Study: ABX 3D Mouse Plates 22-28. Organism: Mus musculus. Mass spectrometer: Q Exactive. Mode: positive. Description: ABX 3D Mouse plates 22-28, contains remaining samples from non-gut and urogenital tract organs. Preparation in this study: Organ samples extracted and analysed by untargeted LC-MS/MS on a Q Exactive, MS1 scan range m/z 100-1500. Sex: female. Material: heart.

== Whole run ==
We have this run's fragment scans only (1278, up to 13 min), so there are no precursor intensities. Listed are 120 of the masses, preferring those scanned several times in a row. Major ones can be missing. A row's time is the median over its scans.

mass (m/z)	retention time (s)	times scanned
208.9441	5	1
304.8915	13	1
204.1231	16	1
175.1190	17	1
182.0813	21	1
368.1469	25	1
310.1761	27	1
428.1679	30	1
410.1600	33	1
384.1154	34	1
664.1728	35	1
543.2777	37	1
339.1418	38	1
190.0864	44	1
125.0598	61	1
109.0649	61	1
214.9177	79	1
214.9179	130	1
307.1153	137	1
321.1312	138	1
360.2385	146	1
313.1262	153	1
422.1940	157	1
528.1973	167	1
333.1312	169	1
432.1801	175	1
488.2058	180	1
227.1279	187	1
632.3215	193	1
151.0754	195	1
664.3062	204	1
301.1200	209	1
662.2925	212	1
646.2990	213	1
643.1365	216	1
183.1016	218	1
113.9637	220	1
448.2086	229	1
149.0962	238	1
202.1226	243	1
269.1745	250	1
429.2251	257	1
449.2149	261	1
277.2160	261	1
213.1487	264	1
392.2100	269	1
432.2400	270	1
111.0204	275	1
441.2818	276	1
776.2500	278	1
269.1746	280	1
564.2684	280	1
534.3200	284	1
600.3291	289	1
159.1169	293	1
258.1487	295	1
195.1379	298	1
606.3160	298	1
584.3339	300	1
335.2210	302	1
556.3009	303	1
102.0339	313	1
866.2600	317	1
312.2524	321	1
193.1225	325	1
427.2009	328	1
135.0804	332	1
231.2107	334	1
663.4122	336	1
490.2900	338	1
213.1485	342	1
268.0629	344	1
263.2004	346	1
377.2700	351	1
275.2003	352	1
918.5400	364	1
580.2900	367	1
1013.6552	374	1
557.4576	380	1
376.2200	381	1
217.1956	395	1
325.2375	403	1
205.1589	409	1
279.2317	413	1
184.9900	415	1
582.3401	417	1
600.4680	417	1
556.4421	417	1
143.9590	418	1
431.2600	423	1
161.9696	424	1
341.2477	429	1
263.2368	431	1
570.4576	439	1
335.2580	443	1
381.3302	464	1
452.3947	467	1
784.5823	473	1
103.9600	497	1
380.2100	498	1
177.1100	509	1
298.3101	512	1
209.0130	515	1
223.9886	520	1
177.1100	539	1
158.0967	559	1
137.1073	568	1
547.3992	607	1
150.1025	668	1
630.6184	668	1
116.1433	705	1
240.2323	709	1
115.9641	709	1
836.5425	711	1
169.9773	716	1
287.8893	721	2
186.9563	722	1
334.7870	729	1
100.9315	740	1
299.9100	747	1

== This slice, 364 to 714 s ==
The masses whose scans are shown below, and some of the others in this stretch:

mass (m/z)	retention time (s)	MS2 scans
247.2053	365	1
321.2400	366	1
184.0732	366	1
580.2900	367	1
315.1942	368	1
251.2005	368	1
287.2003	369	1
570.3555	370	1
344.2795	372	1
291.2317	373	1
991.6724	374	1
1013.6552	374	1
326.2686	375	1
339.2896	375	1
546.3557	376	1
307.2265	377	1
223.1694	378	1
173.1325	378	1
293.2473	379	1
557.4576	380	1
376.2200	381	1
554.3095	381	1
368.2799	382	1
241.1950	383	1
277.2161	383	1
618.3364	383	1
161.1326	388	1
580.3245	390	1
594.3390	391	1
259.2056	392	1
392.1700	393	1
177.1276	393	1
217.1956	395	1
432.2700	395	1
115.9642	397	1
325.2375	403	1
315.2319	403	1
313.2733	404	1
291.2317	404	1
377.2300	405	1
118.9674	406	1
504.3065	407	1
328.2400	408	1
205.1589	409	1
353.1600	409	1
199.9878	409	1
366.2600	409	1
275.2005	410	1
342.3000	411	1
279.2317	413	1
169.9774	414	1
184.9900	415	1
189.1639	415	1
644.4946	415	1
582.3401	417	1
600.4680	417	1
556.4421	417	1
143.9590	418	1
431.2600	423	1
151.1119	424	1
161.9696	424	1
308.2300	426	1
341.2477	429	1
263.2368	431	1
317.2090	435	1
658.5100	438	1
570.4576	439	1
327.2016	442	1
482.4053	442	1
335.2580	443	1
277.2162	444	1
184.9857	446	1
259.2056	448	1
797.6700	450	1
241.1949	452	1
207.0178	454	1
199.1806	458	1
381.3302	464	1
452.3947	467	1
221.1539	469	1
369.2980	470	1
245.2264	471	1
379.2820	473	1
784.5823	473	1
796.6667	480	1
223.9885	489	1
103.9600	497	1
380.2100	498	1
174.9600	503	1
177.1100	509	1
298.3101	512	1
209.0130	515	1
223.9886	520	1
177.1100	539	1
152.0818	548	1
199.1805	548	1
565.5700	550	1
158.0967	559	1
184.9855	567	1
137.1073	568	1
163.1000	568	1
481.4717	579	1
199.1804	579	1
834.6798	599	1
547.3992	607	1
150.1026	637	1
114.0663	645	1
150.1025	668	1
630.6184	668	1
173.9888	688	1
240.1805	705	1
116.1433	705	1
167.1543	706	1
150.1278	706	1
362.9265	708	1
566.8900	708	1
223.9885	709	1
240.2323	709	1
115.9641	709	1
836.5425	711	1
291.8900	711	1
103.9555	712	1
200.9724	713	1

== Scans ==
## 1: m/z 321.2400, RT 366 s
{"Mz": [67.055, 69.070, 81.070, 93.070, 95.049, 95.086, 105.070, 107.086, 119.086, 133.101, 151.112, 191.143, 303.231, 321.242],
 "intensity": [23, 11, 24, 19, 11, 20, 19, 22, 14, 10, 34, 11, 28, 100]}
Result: Best ion formula, uncertain: C18H34NaO3+. This spectrum alone may not be enough to confirm it.
Peaks:
- m/z 67.055 C5H7+
- m/z 69.070 C5H9+
- m/z 81.070 C6H9+
- m/z 93.070 C7H9+
- m/z 95.049 C6H7O+
- m/z 95.086 C7H11+
- m/z 105.070 C8H9+
- m/z 107.086 C8H11+
- m/z 119.086 C9H11+
- m/z 133.101 C10H13+
- m/z 151.112 C10H15O+
- m/z 321.242 precursor

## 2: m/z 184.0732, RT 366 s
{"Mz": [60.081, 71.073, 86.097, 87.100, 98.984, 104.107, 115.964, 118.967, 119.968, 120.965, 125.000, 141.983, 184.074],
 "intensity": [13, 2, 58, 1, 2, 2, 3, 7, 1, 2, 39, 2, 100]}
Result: Composition C5H15NO4P+; not identified further.
Peaks:
- m/z 60.081 C3H10N+
- m/z 86.097 C5H12N+ loss of H3PO4
- m/z 125.000 C2H6O4P+ loss of C3H9N
- m/z 184.074 precursor

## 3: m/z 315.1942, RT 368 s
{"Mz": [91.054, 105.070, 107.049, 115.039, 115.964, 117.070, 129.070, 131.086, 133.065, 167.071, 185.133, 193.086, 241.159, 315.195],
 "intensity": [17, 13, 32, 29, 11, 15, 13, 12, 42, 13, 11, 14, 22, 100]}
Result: Composition C20H27O3+; not identified further.
Peaks:
- m/z 91.054 C7H7+
- m/z 105.070 C8H9+
- m/z 107.049 C7H7O+
- m/z 115.039 C5H7O3+
- m/z 117.070 C9H9+
- m/z 129.070 C10H9+
- m/z 131.086 C10H11+
- m/z 133.065 C9H9O+
- m/z 167.071 C9H11O3+
- m/z 185.133 C14H17+
- m/z 193.086 C11H13O3+
- m/z 241.159 C17H21O+ loss of C3H6O2
- m/z 315.195 precursor

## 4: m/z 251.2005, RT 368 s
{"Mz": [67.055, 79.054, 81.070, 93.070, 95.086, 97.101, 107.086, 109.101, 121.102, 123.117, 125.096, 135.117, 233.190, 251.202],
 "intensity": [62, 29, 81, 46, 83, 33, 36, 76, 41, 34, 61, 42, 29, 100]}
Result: Composition C16H27O2+; not identified further.
Peaks:
- m/z 67.055 C5H7+
- m/z 79.054 C6H7+
- m/z 81.070 C6H9+
- m/z 93.070 C7H9+
- m/z 95.086 C7H11+
- m/z 97.101 C7H13+
- m/z 107.086 C8H11+
- m/z 109.101 C8H13+
- m/z 121.102 C9H13+
- m/z 123.117 C9H15+
- m/z 125.096 C8H13O+
- m/z 135.117 C10H15+
- m/z 233.190 C16H25O+ loss of H2O
- m/z 251.202 precursor

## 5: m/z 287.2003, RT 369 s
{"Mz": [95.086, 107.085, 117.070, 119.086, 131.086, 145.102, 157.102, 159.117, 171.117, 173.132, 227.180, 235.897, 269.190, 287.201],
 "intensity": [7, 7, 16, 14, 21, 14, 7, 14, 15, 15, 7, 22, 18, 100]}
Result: Composition C19H27O2+; not identified further.
Peaks:
- m/z 95.086 C7H11+
- m/z 107.085 C8H11+
- m/z 117.070 C9H9+
- m/z 119.086 C9H11+
- m/z 131.086 C10H11+
- m/z 145.102 C11H13+
- m/z 157.102 C12H13+
- m/z 159.117 C12H15+
- m/z 171.117 C13H15+
- m/z 173.132 C13H17+
- m/z 227.180 C17H23+ loss of C2H4O2
- m/z 269.190 C19H25O+ loss of H2O
- m/z 287.201 precursor

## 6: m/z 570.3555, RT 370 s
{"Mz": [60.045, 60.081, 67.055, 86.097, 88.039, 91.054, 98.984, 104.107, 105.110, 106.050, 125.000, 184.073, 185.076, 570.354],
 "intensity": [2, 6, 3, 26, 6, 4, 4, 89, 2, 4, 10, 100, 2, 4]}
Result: Lipid: LPC 22:5 (C30H52NO7P, [M+H]+).
Peaks:
- m/z 60.081 C3H10N+
- m/z 86.097 C5H12N+
- m/z 88.039 C3H6NO2+
- m/z 104.107 C5H14NO+
- m/z 106.050 C3H8NO3+
- m/z 125.000 C2H6O4P+
- m/z 184.073 C5H15NO4P+
- m/z 570.354 precursor

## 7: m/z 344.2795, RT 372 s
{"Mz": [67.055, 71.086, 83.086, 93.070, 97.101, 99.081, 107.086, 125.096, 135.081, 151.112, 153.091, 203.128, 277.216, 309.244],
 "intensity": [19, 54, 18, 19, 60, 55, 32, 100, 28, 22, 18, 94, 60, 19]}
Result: Composition C19H38NO4+; not identified further. Class: Fatty Acyls.
Peaks:
- m/z 67.055 C5H7+
- m/z 71.086 C5H11+
- m/z 83.086 C6H11+
- m/z 93.070 C7H9+
- m/z 97.101 C7H13+
- m/z 99.081 C6H11O+
- m/z 107.086 C8H11+
- m/z 125.096 C8H13O+
- m/z 135.081 C9H11O+
- m/z 151.112 C10H15O+
- m/z 153.091 C9H13O2+
- m/z 203.128 C10H19O4+
- m/z 277.216 C18H29O2+
- m/z 309.244 C19H33O3+ loss of H2O + NH3

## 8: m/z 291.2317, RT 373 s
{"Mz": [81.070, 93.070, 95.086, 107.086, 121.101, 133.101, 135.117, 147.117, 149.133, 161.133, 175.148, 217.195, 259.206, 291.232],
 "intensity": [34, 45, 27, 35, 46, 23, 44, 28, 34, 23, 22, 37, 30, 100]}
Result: Composition C19H31O2+; not identified further.
Peaks:
- m/z 81.070 C6H9+
- m/z 93.070 C7H9+
- m/z 95.086 C7H11+
- m/z 107.086 C8H11+
- m/z 121.101 C9H13+
- m/z 133.101 C10H13+
- m/z 135.117 C10H15+
- m/z 147.117 C11H15+
- m/z 149.133 C11H17+
- m/z 161.133 C12H17+
- m/z 175.148 C13H19+
- m/z 217.195 C16H25+ loss of C3H6O2
- m/z 259.206 C18H27O+ loss of CH4O
- m/z 291.232 precursor

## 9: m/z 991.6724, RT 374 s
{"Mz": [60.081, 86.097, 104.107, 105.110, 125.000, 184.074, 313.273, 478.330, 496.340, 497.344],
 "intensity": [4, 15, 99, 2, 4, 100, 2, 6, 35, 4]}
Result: Composition C48H101N2O14P2+; not identified further. Class: Glycerophospholipids.
Peaks:
- m/z 86.097 C5H12N+
- m/z 104.107 C5H14NO+
- m/z 125.000 C2H6O4P+
- m/z 184.074 C5H15NO4P+
- m/z 478.330 C24H49NO6P+
- m/z 496.340 C24H51NO7P+

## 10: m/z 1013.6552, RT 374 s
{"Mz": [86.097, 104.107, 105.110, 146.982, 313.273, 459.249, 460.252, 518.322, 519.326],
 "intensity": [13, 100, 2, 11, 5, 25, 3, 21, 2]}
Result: Composition C48H100N2NaO14P2+; not identified further. Class: Glycerophospholipids.
Peaks:
- m/z 86.097 C5H12N+
- m/z 104.107 C5H14NO+
- m/z 146.982 C2H5NaO4P+
- m/z 518.322 C24H50NNaO7P+

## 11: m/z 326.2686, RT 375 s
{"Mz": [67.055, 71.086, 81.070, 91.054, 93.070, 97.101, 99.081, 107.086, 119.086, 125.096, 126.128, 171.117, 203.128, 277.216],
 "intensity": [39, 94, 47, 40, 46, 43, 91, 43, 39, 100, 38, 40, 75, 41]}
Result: Composition C19H36NO3+; not identified further. Class: Fatty Acyls.
Peaks:
- m/z 67.055 C5H7+
- m/z 71.086 C5H11+
- m/z 81.070 C6H9+
- m/z 91.054 C7H7+
- m/z 93.070 C7H9+
- m/z 97.101 C7H13+
- m/z 99.081 C6H11O+
- m/z 107.086 C8H11+
- m/z 119.086 C9H11+
- m/z 125.096 C8H13O+
- m/z 171.117 C13H15+
- m/z 277.216 C18H29O2+

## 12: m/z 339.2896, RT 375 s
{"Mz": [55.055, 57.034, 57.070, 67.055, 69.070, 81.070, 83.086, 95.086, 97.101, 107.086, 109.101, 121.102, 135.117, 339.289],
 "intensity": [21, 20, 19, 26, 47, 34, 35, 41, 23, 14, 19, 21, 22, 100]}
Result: Likely formula C21H40O4 ([M+H-H2O]+, ion C21H39O3+). Class: Glycerolipids.
Peaks:
- m/z 55.055 C4H7+
- m/z 57.034 C3H5O+
- m/z 57.070 C4H9+
- m/z 67.055 C5H7+
- m/z 69.070 C5H9+
- m/z 81.070 C6H9+
- m/z 83.086 C6H11+
- m/z 95.086 C7H11+
- m/z 97.101 C7H13+
- m/z 107.086 C8H11+
- m/z 109.101 C8H13+
- m/z 121.102 C9H13+
- m/z 135.117 C10H15+
- m/z 339.289 precursor

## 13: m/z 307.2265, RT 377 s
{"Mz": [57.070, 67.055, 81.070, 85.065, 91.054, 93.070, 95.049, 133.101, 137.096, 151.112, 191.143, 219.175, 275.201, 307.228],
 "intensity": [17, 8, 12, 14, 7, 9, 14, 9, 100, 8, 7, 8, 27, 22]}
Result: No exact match. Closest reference: FA 18:4 ethyl ester ([M+H]+ 305.2475), shifted by +1.9793 (+O -CH2). That gives C19H30O3 ([M+H]+). The formula is firmer than the structure.
Peaks:
- m/z 57.070 C4H9+
- m/z 67.055 C5H7+
- m/z 81.070 C6H9+
- m/z 85.065 C5H9O+
- m/z 91.054 C7H7+
- m/z 93.070 C7H9+
- m/z 95.049 C6H7O+
- m/z 133.101 C10H13+
- m/z 137.096 C9H13O+
- m/z 151.112 C10H15O+
- m/z 219.175 C15H23O+ loss of C4H8O2
- m/z 307.228 precursor

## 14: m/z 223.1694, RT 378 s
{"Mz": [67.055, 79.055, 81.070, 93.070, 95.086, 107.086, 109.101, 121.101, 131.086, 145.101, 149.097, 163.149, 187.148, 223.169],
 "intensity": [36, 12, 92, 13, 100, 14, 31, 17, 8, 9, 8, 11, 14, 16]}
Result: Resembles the [M+H-H2O]+ spectrum of FA 17:2;O (m/z 265.2162); the precursor differs by -C3H6. Ion formula C14H23O2+. The scaffold is a hypothesis.
Peaks:
- m/z 67.055 C5H7+
- m/z 79.055 C6H7+
- m/z 81.070 C6H9+
- m/z 93.070 C7H9+
- m/z 95.086 C7H11+
- m/z 107.086 C8H11+
- m/z 109.101 C8H13+
- m/z 121.101 C9H13+
- m/z 145.101 C11H13+
- m/z 149.097 C10H13O+ loss of C4H10O
- m/z 163.149 C12H19+ loss of C2H4O2
- m/z 187.148 C14H19+ loss of 2 H2O
- m/z 223.169 precursor

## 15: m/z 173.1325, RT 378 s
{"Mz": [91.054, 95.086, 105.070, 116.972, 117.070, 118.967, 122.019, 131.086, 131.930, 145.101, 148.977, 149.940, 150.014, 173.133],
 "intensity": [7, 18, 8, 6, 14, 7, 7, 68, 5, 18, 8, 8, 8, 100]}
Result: Composition C13H17+; not identified further.
Peaks:
- m/z 91.054 C7H7+ loss of C6H10
- m/z 95.086 C7H11+ loss of C6H6
- m/z 105.070 C8H9+ loss of C5H8
- m/z 117.070 C9H9+ loss of C4H8
- m/z 131.086 C10H11+ loss of C3H6
- m/z 145.101 C11H13+ loss of C2H4
- m/z 173.133 precursor

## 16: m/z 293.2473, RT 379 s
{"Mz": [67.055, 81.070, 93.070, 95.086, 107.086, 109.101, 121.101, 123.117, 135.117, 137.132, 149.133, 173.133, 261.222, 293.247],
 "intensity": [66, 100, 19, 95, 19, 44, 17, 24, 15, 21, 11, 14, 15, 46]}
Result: Tentatively the lipid FA 18:3 methyl ester (C19H32O2, [M+H]+).
Peaks:
- m/z 67.055 C5H7+
- m/z 81.070 C6H9+
- m/z 93.070 C7H9+
- m/z 95.086 C7H11+
- m/z 107.086 C8H11+
- m/z 109.101 C8H13+
- m/z 121.101 C9H13+
- m/z 123.117 C9H15+
- m/z 135.117 C10H15+
- m/z 137.132 C10H17+
- m/z 149.133 C11H17+
- m/z 261.222 C18H29O+ loss of CH4O
- m/z 293.247 precursor

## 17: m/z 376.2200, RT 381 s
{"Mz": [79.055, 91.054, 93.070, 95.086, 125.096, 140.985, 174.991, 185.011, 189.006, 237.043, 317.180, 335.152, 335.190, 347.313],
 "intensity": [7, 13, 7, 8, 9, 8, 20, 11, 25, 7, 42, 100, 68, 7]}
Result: Small ions: 125.096 C8H13O+, 95.086 C7H11+, 93.070 C7H9+, 91.054 C7H7+, 79.055 C6H7+. No formula scored well. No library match.

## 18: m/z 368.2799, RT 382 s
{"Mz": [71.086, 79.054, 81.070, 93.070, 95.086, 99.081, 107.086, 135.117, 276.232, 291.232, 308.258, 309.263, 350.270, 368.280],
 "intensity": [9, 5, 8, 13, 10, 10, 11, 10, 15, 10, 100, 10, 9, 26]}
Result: Composition C21H38NO4+; not identified further.
Peaks:
- m/z 71.086 C5H11+
- m/z 79.054 C6H7+
- m/z 81.070 C6H9+
- m/z 93.070 C7H9+
- m/z 95.086 C7H11+
- m/z 99.081 C6H11O+
- m/z 107.086 C8H11+
- m/z 135.117 C10H15+
- m/z 276.232 C18H30NO+ loss of C3H8O3
- m/z 291.232 C19H31O2+ loss of C2H7NO2
- m/z 308.258 C19H34NO2+ loss of C2H4O2
- m/z 350.270 C21H36NO3+ loss of H2O
- m/z 368.280 precursor

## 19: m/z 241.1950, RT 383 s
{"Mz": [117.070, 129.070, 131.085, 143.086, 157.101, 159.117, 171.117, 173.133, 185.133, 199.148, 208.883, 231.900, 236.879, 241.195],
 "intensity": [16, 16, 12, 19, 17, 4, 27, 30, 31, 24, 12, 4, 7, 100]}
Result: Composition C18H25+; not identified further.
Peaks:
- m/z 117.070 C9H9+
- m/z 129.070 C10H9+
- m/z 131.085 C10H11+
- m/z 143.086 C11H11+ loss of C7H14
- m/z 157.101 C12H13+ loss of C6H12
- m/z 159.117 C12H15+ loss of C6H10
- m/z 171.117 C13H15+ loss of C5H10
- m/z 173.133 C13H17+ loss of C5H8
- m/z 185.133 C14H17+ loss of C4H8
- m/z 199.148 C15H19+ loss of C3H6
- m/z 241.195 precursor

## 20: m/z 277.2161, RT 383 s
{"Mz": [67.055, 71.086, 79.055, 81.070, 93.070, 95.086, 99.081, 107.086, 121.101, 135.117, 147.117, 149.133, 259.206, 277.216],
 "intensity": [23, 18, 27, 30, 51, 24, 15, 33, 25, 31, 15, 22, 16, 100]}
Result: Composition C18H29O2+; not identified further.
Peaks:
- m/z 67.055 C5H7+
- m/z 71.086 C5H11+
- m/z 79.055 C6H7+
- m/z 81.070 C6H9+
- m/z 93.070 C7H9+
- m/z 95.086 C7H11+
- m/z 99.081 C6H11O+
- m/z 107.086 C8H11+
- m/z 121.101 C9H13+
- m/z 135.117 C10H15+
- m/z 147.117 C11H15+
- m/z 149.133 C11H17+
- m/z 259.206 C18H27O+ loss of H2O
- m/z 277.216 precursor

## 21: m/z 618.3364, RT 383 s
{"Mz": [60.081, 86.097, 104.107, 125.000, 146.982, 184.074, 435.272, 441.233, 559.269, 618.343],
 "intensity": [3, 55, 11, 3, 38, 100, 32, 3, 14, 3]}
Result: Composition C28H54NNaO10P+; not identified further. Class: Glycerophospholipids.
Peaks:
- m/z 86.097 C5H12N+
- m/z 104.107 C5H14NO+
- m/z 146.982 C2H5NaO4P+
- m/z 435.272 C23H40NaO6+
- m/z 618.343 precursor

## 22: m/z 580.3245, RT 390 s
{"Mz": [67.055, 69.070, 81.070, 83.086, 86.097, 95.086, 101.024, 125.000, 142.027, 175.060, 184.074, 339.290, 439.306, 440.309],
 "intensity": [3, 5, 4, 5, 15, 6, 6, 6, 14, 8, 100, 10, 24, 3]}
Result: Composition C27H51NO10P+; not identified further. Class: Glycerophospholipids.
Peaks:
- m/z 69.070 C5H9+
- m/z 81.070 C6H9+
- m/z 83.086 C6H11+
- m/z 86.097 C5H12N+
- m/z 95.086 C7H11+
- m/z 101.024 C4H5O3+
- m/z 125.000 C2H6O4P+
- m/z 142.027 C2H9NO4P+
- m/z 175.060 C7H11O5+
- m/z 184.074 C5H15NO4P+
- m/z 339.290 C21H39O3+
- m/z 439.306 C25H43O6+

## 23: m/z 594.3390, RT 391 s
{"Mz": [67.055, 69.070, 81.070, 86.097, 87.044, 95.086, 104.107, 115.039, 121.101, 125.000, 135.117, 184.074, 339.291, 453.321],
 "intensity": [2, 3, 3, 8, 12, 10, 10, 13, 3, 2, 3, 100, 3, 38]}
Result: Composition C28H53NO10P+; not identified further. Class: Glycerophospholipids.
Peaks:
- m/z 86.097 C5H12N+
- m/z 87.044 C4H7O2+
- m/z 95.086 C7H11+
- m/z 104.107 C5H14NO+
- m/z 115.039 C5H7O3+
- m/z 184.074 C5H15NO4P+
- m/z 453.321 C26H45O6+

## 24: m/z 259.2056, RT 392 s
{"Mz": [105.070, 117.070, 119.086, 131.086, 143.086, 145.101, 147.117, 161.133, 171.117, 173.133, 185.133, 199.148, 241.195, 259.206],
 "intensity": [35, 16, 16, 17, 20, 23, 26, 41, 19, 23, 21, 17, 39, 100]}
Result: Composition C18H27O+; not identified further. Class: Fatty Acyls.
Peaks:
- m/z 105.070 C8H9+
- m/z 117.070 C9H9+
- m/z 119.086 C9H11+
- m/z 131.086 C10H11+
- m/z 143.086 C11H11+
- m/z 145.101 C11H13+
- m/z 147.117 C11H15+
- m/z 161.133 C12H17+ loss of C6H10O
- m/z 171.117 C13H15+ loss of C5H12O
- m/z 173.133 C13H17+ loss of C5H10O
- m/z 185.133 C14H17+ loss of C4H10O
- m/z 199.148 C15H19+ loss of C3H8O
- m/z 241.195 C18H25+ loss of H2O
- m/z 259.206 precursor

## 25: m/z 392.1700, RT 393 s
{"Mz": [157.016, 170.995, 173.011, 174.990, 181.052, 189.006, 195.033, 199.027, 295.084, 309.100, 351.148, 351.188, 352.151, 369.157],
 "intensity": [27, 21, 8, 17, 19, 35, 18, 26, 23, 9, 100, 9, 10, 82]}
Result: No formula scored well. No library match.

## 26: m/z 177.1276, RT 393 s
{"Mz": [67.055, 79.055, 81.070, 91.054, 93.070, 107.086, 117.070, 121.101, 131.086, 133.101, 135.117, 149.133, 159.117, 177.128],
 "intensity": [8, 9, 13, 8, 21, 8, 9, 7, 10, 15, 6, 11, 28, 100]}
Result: Composition C12H17O+; not identified further.
Peaks:
- m/z 67.055 C5H7+
- m/z 79.055 C6H7+ loss of C6H10O
- m/z 81.070 C6H9+ loss of C6H8O
- m/z 91.054 C7H7+ loss of C5H10O
- m/z 93.070 C7H9+ loss of C5H8O
- m/z 107.086 C8H11+ loss of C4H6O
- m/z 117.070 C9H9+ loss of C3H8O
- m/z 121.101 C9H13+ loss of C3H4O
- m/z 131.086 C10H11+ loss of C2H6O
- m/z 133.101 C10H13+ loss of C2H4O
- m/z 135.117 C10H15+ loss of C2H2O
- m/z 149.133 C11H17+ loss of CO
- m/z 159.117 C12H15+ loss of H2O
- m/z 177.128 precursor

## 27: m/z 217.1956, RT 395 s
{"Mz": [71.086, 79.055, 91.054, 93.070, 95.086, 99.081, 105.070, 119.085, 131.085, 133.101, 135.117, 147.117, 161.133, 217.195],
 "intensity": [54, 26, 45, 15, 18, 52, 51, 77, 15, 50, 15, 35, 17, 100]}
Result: Best ion formula, uncertain: C16H25+. A better scan would help confirm this.
Peaks:
- m/z 71.086 C5H11+
- m/z 79.055 C6H7+
- m/z 91.054 C7H7+
- m/z 93.070 C7H9+
- m/z 95.086 C7H11+
- m/z 105.070 C8H9+
- m/z 119.085 C9H11+ loss of C7H14
- m/z 131.085 C10H11+ loss of C6H14
- m/z 133.101 C10H13+ loss of C6H12
- m/z 135.117 C10H15+ loss of C6H10
- m/z 147.117 C11H15+ loss of C5H10
- m/z 161.133 C12H17+ loss of C4H8
- m/z 217.195 precursor

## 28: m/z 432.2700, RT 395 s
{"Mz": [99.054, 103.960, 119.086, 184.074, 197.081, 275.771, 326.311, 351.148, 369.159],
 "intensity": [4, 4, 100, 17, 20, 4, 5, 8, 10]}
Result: Small ions: 119.086 C9H11+. Tentative formulas, best first: C20H38N3O7+, score 0.22. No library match.

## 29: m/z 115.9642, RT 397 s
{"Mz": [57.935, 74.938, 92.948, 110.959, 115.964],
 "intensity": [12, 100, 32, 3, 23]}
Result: Reads as inorganic or metal-containing ion.

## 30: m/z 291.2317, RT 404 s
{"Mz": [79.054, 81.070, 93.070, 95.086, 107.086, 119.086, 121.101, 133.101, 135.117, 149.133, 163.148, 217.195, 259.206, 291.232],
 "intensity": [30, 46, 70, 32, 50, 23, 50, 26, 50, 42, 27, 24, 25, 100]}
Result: Composition C19H31O2+; not identified further. Class: Fatty Acyls.
Peaks:
- m/z 79.054 C6H7+
- m/z 81.070 C6H9+
- m/z 93.070 C7H9+
- m/z 95.086 C7H11+
- m/z 107.086 C8H11+
- m/z 119.086 C9H11+
- m/z 121.101 C9H13+
- m/z 133.101 C10H13+
- m/z 135.117 C10H15+
- m/z 149.133 C11H17+
- m/z 163.148 C12H19+
- m/z 217.195 C16H25+ loss of C3H6O2
- m/z 259.206 C18H27O+ loss of CH4O
- m/z 291.232 precursor

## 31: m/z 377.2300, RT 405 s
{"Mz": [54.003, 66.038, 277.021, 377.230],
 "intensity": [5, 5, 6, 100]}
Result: Best ion formula, uncertain: C20H34NaO5+. A better scan would help confirm this.

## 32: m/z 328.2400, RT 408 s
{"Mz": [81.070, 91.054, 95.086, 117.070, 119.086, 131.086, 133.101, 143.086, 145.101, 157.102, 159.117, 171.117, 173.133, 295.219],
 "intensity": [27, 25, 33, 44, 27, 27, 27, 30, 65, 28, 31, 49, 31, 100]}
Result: Small ions: 173.133 C13H17+, 171.117 C13H15+, 159.117 C12H15+, 157.102 C12H13+, 145.101 C11H13+, 143.086 C11H11+, 133.101 C10H13+, 131.086 C10H11+, 119.086 C9H11+, 117.070 C9H9+, 95.086 C7H11+, 91.054 C7H7+, 81.070 C6H9+. Possible markers: 91.054 (benzyl or tropylium). No formula scored well. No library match.

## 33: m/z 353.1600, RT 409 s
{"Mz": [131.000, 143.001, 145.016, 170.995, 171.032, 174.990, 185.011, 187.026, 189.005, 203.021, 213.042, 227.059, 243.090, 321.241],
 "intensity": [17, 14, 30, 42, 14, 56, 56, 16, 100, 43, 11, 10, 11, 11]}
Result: No formula scored well. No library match.

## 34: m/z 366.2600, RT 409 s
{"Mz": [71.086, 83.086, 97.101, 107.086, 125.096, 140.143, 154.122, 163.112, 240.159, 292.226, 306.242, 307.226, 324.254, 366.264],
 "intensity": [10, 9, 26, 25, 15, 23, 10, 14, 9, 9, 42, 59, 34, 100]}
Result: Small ions: 163.112 C11H15O+, 140.143 C9H18N+, 125.096 C8H13O+, 107.086 C8H11+, 97.101 C7H13+, 83.086 C6H11+, 71.086 C5H11+. No formula scored well. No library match.

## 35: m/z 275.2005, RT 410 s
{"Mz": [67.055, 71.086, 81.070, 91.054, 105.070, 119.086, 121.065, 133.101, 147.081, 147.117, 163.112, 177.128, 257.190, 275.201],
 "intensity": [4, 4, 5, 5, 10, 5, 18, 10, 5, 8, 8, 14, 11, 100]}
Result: Composition C18H27O2+; not identified further. Class: Fatty Acyls.
Peaks:
- m/z 67.055 C5H7+
- m/z 71.086 C5H11+
- m/z 81.070 C6H9+
- m/z 91.054 C7H7+
- m/z 105.070 C8H9+
- m/z 119.086 C9H11+
- m/z 121.065 C8H9O+
- m/z 133.101 C10H13+
- m/z 147.081 C10H11O+
- m/z 147.117 C11H15+
- m/z 163.112 C11H15O+
- m/z 177.128 C12H17O+ loss of C6H10O
- m/z 257.190 C18H25O+ loss of H2O
- m/z 275.201 precursor

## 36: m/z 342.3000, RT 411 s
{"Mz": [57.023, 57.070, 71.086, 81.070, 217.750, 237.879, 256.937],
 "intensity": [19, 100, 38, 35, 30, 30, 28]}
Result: Composition C20H40NO3+; not identified further.
Peaks:
- m/z 57.070 C4H9+
- m/z 71.086 C5H11+
- m/z 81.070 C6H9+

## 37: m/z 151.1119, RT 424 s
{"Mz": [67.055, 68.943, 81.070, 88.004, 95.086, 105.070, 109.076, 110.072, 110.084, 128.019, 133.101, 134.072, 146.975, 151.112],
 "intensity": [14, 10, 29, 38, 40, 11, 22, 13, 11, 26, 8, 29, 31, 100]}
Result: Best ion formula, uncertain: C10H15O+.

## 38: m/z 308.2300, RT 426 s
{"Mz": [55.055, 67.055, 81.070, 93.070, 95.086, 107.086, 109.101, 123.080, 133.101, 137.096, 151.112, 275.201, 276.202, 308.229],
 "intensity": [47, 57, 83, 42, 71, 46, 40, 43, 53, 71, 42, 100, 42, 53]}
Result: Best ion formula, uncertain: C19H31O3+. What was isolated is the M+1 isotope of that ion.

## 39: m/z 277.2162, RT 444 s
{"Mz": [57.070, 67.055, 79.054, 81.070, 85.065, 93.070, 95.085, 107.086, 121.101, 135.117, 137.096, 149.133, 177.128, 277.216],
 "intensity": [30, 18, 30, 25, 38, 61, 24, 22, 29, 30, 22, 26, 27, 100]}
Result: Composition C18H29O2+; not identified further. Class: Fatty Acyls.
Peaks:
- m/z 57.070 C4H9+
- m/z 67.055 C5H7+
- m/z 79.054 C6H7+
- m/z 81.070 C6H9+
- m/z 85.065 C5H9O+
- m/z 93.070 C7H9+
- m/z 95.085 C7H11+
- m/z 107.086 C8H11+
- m/z 121.101 C9H13+
- m/z 135.117 C10H15+
- m/z 137.096 C9H13O+
- m/z 149.133 C11H17+
- m/z 177.128 C12H17O+
- m/z 277.216 precursor

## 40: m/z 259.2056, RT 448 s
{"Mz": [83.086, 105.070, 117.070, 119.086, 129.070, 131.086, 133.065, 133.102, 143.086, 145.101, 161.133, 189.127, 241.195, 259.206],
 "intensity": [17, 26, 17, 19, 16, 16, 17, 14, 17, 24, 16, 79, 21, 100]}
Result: Composition C18H27O+; not identified further. Class: Fatty Acyls.
Peaks:
- m/z 83.086 C6H11+
- m/z 105.070 C8H9+
- m/z 117.070 C9H9+
- m/z 119.086 C9H11+
- m/z 129.070 C10H9+
- m/z 131.086 C10H11+
- m/z 133.065 C9H9O+
- m/z 133.102 C10H13+
- m/z 143.086 C11H11+
- m/z 145.101 C11H13+
- m/z 161.133 C12H17+ loss of C6H10O
- m/z 189.127 C13H17O+ loss of C5H10
- m/z 241.195 C18H25+ loss of H2O
- m/z 259.206 precursor

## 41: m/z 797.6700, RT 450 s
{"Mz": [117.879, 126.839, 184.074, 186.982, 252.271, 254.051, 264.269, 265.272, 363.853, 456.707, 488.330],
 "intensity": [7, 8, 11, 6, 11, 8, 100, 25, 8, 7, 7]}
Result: Probably HexCer 41:2;O2, C47H89NO8, as [M+H]+. What was isolated is the M+1 isotope of that ion.

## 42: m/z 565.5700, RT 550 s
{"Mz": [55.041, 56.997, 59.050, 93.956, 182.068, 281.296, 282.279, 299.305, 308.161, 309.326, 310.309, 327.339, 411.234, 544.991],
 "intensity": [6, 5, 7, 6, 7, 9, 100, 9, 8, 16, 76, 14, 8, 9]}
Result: [M+H]+ of C36H72N2O2; probably N-[2-(hexadecanoylamino)ethyl]octadecanamide, CCCCCCCCCCCCCCCCCC(=O)NCCNC(=O)CCCCCCCCCCCCCCC or a near isomer.
Peaks:
- m/z 56.997 C2HO2+
- m/z 59.050 C3H7O+
- m/z 281.296 C18H37N2+
- m/z 282.279 C18H36NO+
- m/z 299.305 C18H39N2O+
- m/z 309.326 C20H41N2+
- m/z 310.309 C20H40NO+

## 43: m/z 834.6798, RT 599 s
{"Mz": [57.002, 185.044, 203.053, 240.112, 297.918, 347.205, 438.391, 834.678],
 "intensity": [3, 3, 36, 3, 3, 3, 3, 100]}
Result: Probably HexCer 42:1;O2, C48H93NO8, as [M+Na]+.
Peaks:
- m/z 185.044 C8H9O5+
- m/z 203.053 C6H12NaO6+
- m/z 347.205 C15H32NaO7+
- m/z 438.391 C25H53NNaO3+
- m/z 834.678 precursor

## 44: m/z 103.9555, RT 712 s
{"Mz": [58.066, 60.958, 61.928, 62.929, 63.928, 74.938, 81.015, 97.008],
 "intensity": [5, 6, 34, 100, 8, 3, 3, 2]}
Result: Reads as inorganic or metal-containing ion.

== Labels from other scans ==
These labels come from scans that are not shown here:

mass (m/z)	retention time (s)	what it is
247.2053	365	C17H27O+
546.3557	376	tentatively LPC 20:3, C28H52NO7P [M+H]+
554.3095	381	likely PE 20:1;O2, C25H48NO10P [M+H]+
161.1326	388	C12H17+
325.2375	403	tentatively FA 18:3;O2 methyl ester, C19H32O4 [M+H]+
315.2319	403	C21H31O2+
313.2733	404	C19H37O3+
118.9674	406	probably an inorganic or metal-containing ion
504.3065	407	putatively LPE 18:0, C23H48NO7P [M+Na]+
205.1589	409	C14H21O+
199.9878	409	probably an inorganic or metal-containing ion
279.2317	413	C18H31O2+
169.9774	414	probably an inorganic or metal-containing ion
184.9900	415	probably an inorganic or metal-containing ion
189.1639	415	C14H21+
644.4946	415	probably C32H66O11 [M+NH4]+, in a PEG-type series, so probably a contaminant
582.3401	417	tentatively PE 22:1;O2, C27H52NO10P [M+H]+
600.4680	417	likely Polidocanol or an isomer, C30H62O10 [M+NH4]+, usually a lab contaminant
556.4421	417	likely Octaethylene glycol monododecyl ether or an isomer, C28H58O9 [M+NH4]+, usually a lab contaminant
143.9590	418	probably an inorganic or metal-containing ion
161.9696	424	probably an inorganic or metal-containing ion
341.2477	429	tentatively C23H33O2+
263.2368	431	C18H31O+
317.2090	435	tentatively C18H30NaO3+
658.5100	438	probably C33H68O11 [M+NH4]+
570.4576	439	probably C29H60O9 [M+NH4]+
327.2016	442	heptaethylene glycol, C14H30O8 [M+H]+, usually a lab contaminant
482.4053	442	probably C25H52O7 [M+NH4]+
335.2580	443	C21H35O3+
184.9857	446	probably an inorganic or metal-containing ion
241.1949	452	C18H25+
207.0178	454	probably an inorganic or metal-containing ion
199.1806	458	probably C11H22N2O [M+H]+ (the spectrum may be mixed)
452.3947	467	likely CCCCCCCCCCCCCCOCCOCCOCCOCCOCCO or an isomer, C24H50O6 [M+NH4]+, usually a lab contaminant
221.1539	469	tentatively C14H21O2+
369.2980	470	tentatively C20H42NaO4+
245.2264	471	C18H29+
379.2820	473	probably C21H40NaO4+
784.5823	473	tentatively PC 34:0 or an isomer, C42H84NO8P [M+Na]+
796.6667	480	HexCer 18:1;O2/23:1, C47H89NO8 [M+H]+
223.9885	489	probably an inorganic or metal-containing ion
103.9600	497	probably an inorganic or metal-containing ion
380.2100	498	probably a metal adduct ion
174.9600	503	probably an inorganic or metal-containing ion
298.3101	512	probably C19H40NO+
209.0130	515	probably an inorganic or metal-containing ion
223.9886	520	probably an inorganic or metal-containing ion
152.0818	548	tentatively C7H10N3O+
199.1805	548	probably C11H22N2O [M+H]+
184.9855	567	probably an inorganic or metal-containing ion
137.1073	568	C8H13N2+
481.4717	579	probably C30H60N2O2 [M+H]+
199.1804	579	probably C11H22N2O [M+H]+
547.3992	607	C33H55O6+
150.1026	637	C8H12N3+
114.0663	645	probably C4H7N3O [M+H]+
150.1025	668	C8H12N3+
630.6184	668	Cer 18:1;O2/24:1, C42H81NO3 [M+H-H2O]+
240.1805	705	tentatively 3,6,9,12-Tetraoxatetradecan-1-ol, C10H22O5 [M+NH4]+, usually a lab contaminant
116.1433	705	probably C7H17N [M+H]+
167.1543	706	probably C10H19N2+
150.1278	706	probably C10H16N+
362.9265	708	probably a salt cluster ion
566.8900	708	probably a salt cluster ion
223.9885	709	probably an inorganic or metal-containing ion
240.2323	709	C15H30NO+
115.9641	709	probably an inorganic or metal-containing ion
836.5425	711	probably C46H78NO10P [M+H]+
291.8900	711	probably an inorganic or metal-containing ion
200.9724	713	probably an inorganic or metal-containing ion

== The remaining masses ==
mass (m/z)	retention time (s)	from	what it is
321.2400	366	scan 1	tentatively C18H34NaO3+
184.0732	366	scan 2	C5H15NO4P+
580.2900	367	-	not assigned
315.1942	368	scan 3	C20H27O3+
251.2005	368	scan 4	C16H27O2+
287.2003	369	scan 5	C19H27O2+
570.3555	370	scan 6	LPC 22:5, C30H52NO7P [M+H]+
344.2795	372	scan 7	C19H38NO4+
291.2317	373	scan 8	C19H31O2+
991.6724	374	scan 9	C48H101N2O14P2+
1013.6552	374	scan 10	C48H100N2NaO14P2+
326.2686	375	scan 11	C19H36NO3+
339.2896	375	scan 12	probably C21H40O4 [M+H-H2O]+
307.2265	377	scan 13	probably C19H30O3 [M+H]+
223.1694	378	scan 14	C14H23O2+
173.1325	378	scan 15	C13H17+
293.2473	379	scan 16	tentatively FA 18:3 methyl ester, C19H32O2 [M+H]+
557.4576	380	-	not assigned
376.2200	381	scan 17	not assigned
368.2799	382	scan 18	C21H38NO4+
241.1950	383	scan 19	C18H25+
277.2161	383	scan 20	C18H29O2+
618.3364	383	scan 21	C28H54NNaO10P+
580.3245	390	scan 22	C27H51NO10P+
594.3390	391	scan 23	C28H53NO10P+
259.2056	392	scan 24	C18H27O+
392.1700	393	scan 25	not assigned
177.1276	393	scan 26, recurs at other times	C12H17O+ (perhaps background, or a peak's tail)
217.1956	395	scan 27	tentatively C16H25+
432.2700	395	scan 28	not assigned
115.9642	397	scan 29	probably an inorganic or metal-containing ion
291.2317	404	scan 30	C19H31O2+
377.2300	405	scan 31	tentatively C20H34NaO5+
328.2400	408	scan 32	not assigned
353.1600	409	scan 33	not assigned
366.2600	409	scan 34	not assigned
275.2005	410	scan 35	C18H27O2+
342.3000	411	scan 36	C20H40NO3+
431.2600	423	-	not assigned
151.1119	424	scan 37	tentatively C10H15O+
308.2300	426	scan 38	perhaps an isotope peak of C19H31O3+
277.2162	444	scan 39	C18H29O2+
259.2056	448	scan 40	C18H27O+
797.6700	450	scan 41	perhaps an isotope peak of C47H90NO8+
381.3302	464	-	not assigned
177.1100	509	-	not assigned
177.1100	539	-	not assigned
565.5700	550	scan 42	likely N-[2-(hexadecanoylamino)ethyl]octadecanamide or an isomer, C36H72N2O2 [M+H]+, usually a lab contaminant
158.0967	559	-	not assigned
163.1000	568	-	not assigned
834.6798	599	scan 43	likely HexCer 42:1;O2, C48H93NO8 [M+Na]+
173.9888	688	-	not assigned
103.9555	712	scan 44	probably an inorganic or metal-containing ion